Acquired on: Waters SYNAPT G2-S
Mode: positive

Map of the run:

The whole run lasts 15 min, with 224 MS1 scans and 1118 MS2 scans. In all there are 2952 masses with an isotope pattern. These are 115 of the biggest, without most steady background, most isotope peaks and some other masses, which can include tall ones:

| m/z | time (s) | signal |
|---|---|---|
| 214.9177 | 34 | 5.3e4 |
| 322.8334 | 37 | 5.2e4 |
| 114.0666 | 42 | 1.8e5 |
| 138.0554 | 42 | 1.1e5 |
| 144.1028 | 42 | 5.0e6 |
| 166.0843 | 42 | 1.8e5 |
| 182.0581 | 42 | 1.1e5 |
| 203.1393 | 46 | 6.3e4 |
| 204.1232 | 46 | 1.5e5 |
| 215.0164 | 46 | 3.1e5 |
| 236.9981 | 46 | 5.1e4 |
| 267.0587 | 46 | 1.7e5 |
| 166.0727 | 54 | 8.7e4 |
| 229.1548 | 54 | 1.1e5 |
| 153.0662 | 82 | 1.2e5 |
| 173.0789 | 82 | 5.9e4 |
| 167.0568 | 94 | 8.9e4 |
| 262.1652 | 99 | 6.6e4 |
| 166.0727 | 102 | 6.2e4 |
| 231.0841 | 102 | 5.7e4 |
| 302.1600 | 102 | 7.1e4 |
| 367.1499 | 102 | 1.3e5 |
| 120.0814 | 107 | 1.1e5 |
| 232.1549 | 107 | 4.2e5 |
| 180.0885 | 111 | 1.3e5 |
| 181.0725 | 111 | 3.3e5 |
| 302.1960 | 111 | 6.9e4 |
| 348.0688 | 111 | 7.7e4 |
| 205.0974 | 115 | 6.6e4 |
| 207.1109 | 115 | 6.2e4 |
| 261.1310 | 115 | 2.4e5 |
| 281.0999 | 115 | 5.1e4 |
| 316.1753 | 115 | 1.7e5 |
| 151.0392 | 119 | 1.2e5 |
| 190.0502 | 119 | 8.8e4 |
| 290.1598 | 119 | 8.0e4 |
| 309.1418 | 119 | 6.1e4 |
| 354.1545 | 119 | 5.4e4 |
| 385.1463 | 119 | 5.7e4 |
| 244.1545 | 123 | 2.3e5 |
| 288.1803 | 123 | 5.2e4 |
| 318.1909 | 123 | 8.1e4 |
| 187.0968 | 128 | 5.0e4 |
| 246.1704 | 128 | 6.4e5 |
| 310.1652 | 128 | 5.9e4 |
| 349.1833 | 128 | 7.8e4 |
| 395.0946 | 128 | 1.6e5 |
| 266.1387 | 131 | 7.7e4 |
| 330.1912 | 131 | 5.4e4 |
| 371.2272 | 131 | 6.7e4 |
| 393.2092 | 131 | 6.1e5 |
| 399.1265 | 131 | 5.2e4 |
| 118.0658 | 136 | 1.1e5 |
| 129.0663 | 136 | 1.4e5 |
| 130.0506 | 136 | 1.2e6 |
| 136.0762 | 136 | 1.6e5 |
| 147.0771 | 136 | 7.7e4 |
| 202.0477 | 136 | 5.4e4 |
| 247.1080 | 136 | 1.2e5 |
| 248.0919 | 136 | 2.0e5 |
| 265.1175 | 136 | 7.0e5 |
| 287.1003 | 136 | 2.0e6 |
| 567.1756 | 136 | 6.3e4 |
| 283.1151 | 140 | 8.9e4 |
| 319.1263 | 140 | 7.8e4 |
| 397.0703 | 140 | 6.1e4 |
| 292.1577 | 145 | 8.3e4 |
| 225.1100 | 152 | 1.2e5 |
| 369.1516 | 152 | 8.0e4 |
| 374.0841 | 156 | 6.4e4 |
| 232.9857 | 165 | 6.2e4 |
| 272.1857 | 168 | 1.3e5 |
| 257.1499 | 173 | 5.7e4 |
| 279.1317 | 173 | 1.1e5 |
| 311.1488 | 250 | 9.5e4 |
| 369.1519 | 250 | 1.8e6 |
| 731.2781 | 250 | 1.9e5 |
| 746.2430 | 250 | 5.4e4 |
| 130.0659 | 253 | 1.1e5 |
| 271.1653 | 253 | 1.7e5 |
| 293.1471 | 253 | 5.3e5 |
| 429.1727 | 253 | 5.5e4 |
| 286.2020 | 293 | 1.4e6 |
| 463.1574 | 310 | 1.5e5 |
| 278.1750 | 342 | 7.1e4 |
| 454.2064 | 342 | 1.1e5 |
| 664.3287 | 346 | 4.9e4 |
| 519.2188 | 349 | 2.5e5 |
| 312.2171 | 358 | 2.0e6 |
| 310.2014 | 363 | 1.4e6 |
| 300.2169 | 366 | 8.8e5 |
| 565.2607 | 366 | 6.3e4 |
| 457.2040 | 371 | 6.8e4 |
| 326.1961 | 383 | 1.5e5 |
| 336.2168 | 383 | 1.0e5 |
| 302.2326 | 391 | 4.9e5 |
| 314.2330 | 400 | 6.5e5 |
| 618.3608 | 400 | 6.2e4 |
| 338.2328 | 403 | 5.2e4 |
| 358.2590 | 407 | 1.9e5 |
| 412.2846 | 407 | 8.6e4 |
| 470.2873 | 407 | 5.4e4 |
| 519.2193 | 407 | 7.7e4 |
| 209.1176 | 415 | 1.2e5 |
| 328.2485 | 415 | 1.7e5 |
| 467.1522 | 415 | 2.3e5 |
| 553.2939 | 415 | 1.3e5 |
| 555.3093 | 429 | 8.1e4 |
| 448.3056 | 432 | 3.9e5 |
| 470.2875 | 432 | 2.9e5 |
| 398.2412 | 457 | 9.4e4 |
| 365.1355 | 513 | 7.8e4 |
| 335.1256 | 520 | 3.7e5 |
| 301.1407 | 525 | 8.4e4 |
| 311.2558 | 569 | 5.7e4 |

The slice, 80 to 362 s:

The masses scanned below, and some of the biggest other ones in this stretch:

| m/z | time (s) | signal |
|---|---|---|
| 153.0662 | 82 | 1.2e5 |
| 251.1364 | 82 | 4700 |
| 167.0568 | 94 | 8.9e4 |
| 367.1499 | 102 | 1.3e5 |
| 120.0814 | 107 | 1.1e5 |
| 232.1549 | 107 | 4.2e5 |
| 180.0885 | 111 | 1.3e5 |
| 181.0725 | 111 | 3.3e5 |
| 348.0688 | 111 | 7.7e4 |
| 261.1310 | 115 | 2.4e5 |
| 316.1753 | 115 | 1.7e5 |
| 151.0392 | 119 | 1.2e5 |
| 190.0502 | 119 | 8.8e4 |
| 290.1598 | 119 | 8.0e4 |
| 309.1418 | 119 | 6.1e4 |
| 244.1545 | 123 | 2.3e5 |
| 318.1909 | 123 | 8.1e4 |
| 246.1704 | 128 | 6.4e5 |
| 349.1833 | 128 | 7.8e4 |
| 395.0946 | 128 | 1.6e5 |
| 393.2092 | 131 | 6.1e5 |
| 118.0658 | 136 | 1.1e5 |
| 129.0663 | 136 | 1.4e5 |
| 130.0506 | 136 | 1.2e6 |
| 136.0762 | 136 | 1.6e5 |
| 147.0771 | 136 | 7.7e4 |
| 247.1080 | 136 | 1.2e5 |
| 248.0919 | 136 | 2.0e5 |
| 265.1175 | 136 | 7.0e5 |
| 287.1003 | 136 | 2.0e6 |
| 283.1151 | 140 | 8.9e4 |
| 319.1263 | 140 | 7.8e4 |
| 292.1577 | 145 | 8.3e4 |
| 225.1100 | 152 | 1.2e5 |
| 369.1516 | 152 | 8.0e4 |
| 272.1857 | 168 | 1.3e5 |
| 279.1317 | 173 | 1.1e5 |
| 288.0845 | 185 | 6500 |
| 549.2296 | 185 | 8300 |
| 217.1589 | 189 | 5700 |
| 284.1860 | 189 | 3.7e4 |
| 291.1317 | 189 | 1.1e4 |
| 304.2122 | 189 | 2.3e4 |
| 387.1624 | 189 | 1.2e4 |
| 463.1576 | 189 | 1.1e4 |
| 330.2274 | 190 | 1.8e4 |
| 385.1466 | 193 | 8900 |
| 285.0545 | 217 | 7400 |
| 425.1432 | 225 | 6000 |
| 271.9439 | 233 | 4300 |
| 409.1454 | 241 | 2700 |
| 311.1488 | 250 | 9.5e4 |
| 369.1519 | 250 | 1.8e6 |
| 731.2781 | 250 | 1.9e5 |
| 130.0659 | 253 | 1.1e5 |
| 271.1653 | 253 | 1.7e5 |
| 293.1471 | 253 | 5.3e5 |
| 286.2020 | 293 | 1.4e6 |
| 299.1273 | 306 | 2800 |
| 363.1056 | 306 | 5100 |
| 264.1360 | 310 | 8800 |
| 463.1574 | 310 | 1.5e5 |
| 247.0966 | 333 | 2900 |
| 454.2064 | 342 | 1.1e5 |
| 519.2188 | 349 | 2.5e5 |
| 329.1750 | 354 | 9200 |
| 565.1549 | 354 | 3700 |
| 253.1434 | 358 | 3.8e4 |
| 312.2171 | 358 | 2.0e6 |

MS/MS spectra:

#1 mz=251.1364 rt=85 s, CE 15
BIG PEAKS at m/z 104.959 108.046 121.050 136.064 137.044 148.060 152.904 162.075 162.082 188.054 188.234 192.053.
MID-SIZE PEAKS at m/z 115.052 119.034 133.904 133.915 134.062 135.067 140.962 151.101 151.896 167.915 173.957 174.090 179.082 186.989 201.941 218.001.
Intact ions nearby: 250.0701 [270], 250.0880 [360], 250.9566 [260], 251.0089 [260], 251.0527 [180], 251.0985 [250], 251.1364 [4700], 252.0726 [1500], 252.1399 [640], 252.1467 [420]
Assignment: Best ion formula, uncertain: C11H20N2NaO3+. Another ion of the same compound would help confirm this. Some main peaks are unassigned, so the spectrum may be mixed.

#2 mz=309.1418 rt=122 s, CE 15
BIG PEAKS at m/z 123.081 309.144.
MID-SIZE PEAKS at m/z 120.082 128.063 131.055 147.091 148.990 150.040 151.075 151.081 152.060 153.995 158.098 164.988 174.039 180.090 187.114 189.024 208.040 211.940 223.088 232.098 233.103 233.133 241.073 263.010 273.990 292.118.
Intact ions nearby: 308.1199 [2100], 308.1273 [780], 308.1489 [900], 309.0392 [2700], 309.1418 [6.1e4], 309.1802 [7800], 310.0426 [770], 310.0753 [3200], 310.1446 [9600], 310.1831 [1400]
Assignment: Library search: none. No formula scored well. Precursor loses NH3 to 292.118, C6H10O5 to 147.091. Low-mass fragments fit 158.098 C11H12N+.

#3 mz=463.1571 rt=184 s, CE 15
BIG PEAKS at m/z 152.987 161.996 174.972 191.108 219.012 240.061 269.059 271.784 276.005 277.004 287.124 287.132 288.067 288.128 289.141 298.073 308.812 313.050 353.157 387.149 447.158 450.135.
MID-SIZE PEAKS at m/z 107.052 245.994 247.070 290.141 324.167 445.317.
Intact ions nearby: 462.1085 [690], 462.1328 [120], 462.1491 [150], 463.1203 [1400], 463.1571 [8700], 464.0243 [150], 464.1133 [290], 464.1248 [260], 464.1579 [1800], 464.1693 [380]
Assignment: Composition C21H28NaO10+; not identified further. This scan alone may not settle the call. Some main peaks are unassigned, so the spectrum may be mixed.

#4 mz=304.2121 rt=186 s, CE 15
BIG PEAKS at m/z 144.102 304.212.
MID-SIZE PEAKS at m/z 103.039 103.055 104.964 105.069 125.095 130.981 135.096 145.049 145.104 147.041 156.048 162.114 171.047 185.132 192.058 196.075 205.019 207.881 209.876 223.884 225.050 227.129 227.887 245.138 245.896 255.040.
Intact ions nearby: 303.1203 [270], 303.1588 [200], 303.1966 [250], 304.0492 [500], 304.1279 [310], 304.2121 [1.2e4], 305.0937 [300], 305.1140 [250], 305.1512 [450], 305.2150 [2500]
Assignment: A weak lead: CAR 8:0;O, C15H29NO5, [M+H]+. This scan alone may not settle the call. Estimated probability 0.70.
Fragment ions:
- m/z 304.212 precursor
- m/z 245.138 C12H21O5+ (C3H9N lost)
- m/z 227.129 C12H19O4+
- m/z 185.132 C14H17+
- m/z 162.114 C7H16NO3+
- m/z 145.049 C6H9O4+
- m/z 144.102 C7H14NO2+
- m/z 125.095 C8H13O+
- m/z 105.069 C8H9+
- m/z 103.055 C8H7+
- m/z 103.039 C4H7O3+

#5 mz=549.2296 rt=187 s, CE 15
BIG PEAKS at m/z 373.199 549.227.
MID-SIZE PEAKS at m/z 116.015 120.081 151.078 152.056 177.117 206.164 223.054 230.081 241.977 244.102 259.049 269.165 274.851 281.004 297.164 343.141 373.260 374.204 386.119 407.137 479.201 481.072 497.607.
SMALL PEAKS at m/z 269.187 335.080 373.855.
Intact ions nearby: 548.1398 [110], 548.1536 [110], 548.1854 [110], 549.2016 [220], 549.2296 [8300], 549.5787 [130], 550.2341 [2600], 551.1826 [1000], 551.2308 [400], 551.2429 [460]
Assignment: Best ion formula, uncertain: C26H38NaO11+. This scan alone may not settle the call. Estimated probability 0.76.
Fragment ions:
- m/z 549.227 precursor
- m/z 407.137 C20H23O9+
- m/z 373.199 C20H30NaO5+
- m/z 343.141 C16H23O8+
- m/z 269.187 C17H26NaO+

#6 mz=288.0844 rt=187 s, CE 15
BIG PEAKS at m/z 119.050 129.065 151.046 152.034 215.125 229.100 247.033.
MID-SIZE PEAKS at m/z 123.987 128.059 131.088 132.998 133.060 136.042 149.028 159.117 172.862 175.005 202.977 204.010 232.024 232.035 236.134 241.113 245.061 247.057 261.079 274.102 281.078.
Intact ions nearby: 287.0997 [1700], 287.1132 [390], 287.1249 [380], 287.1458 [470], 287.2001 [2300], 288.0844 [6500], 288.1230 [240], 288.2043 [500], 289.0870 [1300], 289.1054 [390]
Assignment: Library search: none. No formula scored well.

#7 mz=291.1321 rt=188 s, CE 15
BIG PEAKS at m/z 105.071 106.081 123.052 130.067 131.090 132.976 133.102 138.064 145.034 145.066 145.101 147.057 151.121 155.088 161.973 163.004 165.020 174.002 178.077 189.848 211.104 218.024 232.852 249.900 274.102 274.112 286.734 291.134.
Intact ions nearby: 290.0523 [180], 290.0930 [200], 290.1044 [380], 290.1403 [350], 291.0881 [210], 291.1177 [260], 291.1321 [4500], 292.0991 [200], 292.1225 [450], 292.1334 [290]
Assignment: Best ion formula, uncertain: C15H19N2O4+. This spectrum alone may not be enough to confirm it. Some main peaks are unassigned, so the spectrum may be mixed.

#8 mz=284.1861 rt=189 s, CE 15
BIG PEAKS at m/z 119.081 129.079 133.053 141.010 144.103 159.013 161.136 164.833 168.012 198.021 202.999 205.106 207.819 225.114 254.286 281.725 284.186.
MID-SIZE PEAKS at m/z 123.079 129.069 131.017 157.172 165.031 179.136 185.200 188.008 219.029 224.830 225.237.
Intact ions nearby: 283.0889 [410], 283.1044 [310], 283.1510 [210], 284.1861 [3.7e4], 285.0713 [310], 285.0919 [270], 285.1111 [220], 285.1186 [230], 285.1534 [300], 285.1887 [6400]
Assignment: Best ion formula, uncertain: C15H26NO4+. This scan alone may not settle the call. Some main peaks are unassigned, so the spectrum may be mixed.

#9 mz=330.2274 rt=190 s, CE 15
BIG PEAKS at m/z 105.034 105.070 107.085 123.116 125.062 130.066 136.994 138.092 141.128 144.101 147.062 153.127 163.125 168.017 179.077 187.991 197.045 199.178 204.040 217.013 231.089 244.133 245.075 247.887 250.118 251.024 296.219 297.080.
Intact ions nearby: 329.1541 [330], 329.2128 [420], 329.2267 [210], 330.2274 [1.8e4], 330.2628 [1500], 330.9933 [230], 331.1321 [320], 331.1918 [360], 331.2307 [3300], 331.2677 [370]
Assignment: Best ion formula, uncertain: C17H32NO5+. Some main peaks are unassigned, so the spectrum may be mixed.

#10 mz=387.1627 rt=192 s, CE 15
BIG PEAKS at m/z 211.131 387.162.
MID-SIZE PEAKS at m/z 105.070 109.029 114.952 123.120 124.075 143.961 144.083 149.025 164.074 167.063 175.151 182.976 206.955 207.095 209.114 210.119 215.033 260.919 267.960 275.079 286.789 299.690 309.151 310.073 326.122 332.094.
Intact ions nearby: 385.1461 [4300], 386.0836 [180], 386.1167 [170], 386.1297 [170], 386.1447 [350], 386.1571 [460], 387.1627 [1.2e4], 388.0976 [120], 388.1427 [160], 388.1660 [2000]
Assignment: Composition C16H28NaO9+; not identified further. This scan alone may not settle the call. Some main peaks are unassigned, so the spectrum may be mixed.

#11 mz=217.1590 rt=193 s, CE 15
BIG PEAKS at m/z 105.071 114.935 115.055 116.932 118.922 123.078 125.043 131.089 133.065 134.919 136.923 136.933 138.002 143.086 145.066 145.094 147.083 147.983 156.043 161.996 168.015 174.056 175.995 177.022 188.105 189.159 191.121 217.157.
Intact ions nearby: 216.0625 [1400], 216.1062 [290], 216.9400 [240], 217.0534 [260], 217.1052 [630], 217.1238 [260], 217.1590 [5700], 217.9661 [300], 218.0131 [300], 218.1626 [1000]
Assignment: Composition C15H21O+; not identified further. This scan alone may not settle the call. Some main peaks are unassigned, so the spectrum may be mixed.

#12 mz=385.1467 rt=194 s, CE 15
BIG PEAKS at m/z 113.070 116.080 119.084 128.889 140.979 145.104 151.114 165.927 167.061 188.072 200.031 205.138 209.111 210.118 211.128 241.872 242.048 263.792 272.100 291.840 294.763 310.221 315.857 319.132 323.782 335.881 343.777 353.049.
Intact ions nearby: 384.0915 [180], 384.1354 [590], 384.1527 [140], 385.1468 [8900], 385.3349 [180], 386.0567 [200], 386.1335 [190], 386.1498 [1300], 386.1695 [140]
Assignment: Best ion formula, uncertain: C16H26NaO9+. Another ion of the same compound would help confirm this. Some main peaks are unassigned, so the spectrum may be mixed.

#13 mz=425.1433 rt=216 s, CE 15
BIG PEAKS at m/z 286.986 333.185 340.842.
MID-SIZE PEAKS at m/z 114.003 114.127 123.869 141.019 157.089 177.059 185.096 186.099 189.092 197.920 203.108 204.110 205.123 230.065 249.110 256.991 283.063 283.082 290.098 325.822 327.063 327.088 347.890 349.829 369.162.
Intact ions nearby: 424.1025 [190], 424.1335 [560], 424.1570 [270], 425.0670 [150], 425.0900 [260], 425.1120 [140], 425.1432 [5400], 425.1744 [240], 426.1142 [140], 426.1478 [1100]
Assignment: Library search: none. No formula scored well. Precursor loses C6H8O6 to 249.110. Low-mass fragments fit 114.127 C7H16N+.

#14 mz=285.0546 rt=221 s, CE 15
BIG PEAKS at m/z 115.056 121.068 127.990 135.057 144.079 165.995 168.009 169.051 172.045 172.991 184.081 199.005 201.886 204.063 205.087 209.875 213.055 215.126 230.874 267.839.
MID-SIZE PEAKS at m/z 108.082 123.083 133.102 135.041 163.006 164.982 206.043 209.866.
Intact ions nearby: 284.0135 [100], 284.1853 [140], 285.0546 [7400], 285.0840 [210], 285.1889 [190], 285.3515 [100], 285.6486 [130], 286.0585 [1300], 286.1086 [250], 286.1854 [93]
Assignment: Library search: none. No formula scored well. Precursor loses HPO3 to 205.087. Low-mass fragments fit 133.102 C10H13+, 108.082 C7H10N+.

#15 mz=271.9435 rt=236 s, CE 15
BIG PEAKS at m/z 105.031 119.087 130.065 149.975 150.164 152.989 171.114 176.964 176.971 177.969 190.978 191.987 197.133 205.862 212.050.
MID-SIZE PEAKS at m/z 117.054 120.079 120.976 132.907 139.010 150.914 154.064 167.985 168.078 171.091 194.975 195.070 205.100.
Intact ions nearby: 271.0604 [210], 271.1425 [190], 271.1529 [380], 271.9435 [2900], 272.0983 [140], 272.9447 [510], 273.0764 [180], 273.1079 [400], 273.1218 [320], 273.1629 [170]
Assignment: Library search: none. No formula scored well. Precursor loses SO3 to 191.987.

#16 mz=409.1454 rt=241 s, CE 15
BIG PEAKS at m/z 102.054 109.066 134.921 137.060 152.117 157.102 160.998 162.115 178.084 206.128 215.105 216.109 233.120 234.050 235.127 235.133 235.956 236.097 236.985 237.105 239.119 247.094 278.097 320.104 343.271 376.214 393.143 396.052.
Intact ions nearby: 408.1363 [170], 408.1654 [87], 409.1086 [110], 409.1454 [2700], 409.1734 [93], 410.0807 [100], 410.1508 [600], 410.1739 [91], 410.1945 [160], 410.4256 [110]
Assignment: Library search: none. No formula scored well. Precursor loses C6H10O5 to 247.094. Low-mass fragments fit 157.102 C12H13+, 109.066 C7H9O+, 102.054 C4H8NO2+.

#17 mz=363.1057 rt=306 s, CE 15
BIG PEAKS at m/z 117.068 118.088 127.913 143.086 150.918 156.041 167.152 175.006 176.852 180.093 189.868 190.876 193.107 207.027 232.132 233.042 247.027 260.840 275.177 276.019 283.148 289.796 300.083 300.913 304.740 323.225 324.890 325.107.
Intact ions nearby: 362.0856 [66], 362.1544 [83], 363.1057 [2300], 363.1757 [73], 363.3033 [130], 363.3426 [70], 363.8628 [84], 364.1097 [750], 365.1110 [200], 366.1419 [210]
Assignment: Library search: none. No formula scored well. Precursor loses SO3 to 283.148. Low-mass fragments fit 143.086 C11H11+.

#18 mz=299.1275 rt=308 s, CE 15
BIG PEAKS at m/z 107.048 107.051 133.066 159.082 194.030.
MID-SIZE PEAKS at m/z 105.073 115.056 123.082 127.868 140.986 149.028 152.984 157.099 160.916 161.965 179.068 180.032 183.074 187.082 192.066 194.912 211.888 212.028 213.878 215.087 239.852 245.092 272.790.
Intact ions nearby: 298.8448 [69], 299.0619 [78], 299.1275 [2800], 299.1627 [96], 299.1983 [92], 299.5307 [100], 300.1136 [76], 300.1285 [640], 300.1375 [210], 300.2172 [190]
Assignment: Best ion formula, uncertain: C18H19O4+. Some main peaks are unassigned, so the spectrum may be mixed.

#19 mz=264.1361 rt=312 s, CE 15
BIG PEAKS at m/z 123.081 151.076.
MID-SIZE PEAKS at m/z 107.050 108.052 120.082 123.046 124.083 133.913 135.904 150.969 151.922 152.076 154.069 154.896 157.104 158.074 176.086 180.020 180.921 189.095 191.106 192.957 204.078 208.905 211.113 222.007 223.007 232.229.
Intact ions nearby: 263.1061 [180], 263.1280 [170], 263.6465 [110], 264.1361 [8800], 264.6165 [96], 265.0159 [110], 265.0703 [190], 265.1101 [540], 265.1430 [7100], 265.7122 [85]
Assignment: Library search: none. No formula scored well. Low-mass fragments fit 123.081 C8H11O+, 120.082 C8H10N+, 107.050 C7H7O+.

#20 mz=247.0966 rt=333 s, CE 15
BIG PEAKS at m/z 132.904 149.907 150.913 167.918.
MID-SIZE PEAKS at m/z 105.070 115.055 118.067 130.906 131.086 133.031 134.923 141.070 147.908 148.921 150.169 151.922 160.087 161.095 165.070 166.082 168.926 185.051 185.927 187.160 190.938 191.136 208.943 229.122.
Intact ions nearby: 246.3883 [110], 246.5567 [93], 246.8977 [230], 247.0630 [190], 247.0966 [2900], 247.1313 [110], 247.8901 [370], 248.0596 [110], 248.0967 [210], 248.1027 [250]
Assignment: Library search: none. No formula scored well. Precursor loses C5H8O4 to 115.055. Low-mass fragments fit 131.086 C10H11+, 115.055 C9H7+, 105.070 C8H9+.

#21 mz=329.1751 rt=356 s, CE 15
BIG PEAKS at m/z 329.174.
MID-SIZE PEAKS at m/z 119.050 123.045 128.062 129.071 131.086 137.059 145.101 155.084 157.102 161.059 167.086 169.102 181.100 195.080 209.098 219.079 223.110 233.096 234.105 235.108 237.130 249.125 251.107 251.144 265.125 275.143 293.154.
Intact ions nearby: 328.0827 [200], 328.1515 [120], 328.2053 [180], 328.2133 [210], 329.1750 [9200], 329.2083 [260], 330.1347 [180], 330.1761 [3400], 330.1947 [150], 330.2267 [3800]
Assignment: Best ion formula, uncertain: C20H25O4+. Estimated probability 0.87.
Fragment ions:
- m/z 329.174 precursor
- m/z 293.154 C20H21O2+ (2 H2O lost)
- m/z 275.143 C20H19O+ (3 H2O lost)
- m/z 265.125 C18H17O2+
- m/z 251.144 C18H19O+ (C2H6O3 lost)
- m/z 251.107 C17H15O2+
- m/z 237.130 C17H17O+ (C3H8O3 lost)
- m/z 233.096 C17H13O+
- m/z 223.110 C16H15O+
- m/z 209.098 C15H13O+
- m/z 195.080 C14H11O+
- m/z 181.100 C14H13+
- m/z 169.102 C13H13+
- m/z 167.086 C13H11+
- m/z 161.059 C10H9O2+
- m/z 157.102 C12H13+
- m/z 145.101 C11H13+
- m/z 137.059 C8H9O2+
- m/z 131.086 C10H11+
- m/z 129.071 C10H9+
- m/z 123.045 C7H7O2+
- m/z 119.050 C8H7O+

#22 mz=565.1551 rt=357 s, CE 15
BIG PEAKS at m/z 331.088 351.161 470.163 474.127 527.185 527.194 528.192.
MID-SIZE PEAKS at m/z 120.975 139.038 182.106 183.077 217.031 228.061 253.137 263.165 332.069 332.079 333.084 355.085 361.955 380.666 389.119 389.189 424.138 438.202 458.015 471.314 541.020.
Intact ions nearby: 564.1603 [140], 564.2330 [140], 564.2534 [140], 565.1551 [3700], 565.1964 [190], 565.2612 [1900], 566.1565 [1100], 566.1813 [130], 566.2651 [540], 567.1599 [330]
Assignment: Composition C26H29O14+; not identified further. This scan alone may not settle the call. Some main peaks are unassigned, so the spectrum may be mixed.

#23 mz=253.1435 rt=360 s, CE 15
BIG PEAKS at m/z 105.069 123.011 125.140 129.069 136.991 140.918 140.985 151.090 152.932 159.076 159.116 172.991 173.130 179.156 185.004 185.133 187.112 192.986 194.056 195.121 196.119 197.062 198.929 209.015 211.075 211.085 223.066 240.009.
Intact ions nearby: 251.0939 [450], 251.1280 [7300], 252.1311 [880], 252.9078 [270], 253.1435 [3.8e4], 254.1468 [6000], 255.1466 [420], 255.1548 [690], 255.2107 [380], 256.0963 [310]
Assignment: Best ion formula, uncertain: C14H21O4+. This scan alone may not settle the call. Some main peaks are unassigned, so the spectrum may be mixed.

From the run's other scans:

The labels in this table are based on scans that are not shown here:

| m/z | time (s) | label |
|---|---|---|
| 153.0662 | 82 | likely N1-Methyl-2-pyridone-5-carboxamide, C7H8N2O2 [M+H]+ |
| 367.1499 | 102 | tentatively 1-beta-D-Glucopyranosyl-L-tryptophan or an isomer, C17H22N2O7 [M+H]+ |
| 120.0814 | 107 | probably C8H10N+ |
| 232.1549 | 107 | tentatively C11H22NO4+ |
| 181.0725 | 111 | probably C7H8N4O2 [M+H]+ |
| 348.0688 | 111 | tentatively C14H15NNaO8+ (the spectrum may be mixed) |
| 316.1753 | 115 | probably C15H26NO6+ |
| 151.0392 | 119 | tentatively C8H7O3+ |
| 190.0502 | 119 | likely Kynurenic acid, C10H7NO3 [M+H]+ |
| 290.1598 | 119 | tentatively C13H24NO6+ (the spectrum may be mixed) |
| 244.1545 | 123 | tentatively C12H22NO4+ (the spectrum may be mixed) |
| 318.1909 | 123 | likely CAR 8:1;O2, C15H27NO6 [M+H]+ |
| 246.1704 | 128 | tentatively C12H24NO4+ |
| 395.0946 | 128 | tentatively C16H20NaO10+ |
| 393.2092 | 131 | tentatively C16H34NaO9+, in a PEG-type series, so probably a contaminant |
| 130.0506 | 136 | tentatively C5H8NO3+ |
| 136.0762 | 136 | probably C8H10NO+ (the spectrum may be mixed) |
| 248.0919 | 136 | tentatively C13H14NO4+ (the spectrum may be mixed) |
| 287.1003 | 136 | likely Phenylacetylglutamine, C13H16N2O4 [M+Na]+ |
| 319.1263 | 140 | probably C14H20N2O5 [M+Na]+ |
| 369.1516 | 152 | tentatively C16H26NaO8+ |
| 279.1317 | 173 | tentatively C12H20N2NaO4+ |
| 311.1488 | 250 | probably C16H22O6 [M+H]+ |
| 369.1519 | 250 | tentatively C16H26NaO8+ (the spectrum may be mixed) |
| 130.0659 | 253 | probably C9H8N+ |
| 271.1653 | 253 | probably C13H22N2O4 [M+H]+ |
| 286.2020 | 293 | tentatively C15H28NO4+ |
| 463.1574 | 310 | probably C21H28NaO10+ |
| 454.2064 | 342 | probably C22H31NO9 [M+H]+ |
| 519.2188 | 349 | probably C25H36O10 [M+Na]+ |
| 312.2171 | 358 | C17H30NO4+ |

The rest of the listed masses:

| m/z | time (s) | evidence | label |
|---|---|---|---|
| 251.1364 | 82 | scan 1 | tentatively C11H20N2NaO3+ (the spectrum may be mixed) |
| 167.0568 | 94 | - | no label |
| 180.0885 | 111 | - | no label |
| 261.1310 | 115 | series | likely an ethoxylated polymer, one of a series with steps of C2H4O |
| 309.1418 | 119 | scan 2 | no label |
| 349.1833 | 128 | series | likely an ethoxylated polymer, one of a series with steps of C2H4O |
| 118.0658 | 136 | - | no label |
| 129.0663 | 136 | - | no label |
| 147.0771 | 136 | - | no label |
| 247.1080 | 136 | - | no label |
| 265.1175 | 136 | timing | probably [M+H]+ of the molecule that gives 287.1003 (likely Phenylacetylglutamine) |
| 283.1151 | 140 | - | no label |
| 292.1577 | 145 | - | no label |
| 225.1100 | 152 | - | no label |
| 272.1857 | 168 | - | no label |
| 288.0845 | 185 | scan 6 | no label |
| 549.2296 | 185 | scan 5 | tentatively C26H38NaO11+ |
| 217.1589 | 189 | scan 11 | probably C15H21O+ (the spectrum may be mixed) |
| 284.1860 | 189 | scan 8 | tentatively C15H26NO4+ (the spectrum may be mixed) |
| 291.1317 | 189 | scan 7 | tentatively C15H19N2O4+ (the spectrum may be mixed) |
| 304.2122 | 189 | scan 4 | tentatively CAR 8:0;O, C15H29NO5 [M+H]+ |
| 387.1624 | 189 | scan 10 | probably C16H28NaO9+ (the spectrum may be mixed) |
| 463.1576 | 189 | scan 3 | probably C21H28NaO10+ (the spectrum may be mixed) |
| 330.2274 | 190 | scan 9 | tentatively C17H32NO5+ (the spectrum may be mixed) |
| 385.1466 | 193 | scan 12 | tentatively C16H26NaO9+ (the spectrum may be mixed) |
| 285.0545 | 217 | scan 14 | no label |
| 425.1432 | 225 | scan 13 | no label |
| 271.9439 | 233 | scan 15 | no label |
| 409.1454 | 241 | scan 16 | no label |
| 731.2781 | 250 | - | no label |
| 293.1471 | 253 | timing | probably [M+Na]+ of the molecule that gives 271.1653 (C13H22N2O4) |
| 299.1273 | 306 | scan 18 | tentatively C18H19O4+ (the spectrum may be mixed) |
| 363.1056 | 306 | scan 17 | no label |
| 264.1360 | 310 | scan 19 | no label |
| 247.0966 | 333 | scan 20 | no label |
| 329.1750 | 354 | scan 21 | tentatively C20H25O4+ |
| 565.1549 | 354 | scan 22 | probably C26H29O14+ (the spectrum may be mixed) |
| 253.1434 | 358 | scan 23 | tentatively C14H21O4+ (the spectrum may be mixed) |

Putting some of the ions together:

- At 136 s, 2 masses probably come from one molecule, likely Phenylacetylglutamine (C13H16N2O4): 287.1003 [M+Na]+ and 265.1175 [M+H]+.
- At 253 s, 2 masses probably come from one molecule, C13H22N2O4: 271.1653 [M+H]+ and 293.1471 [M+Na]+.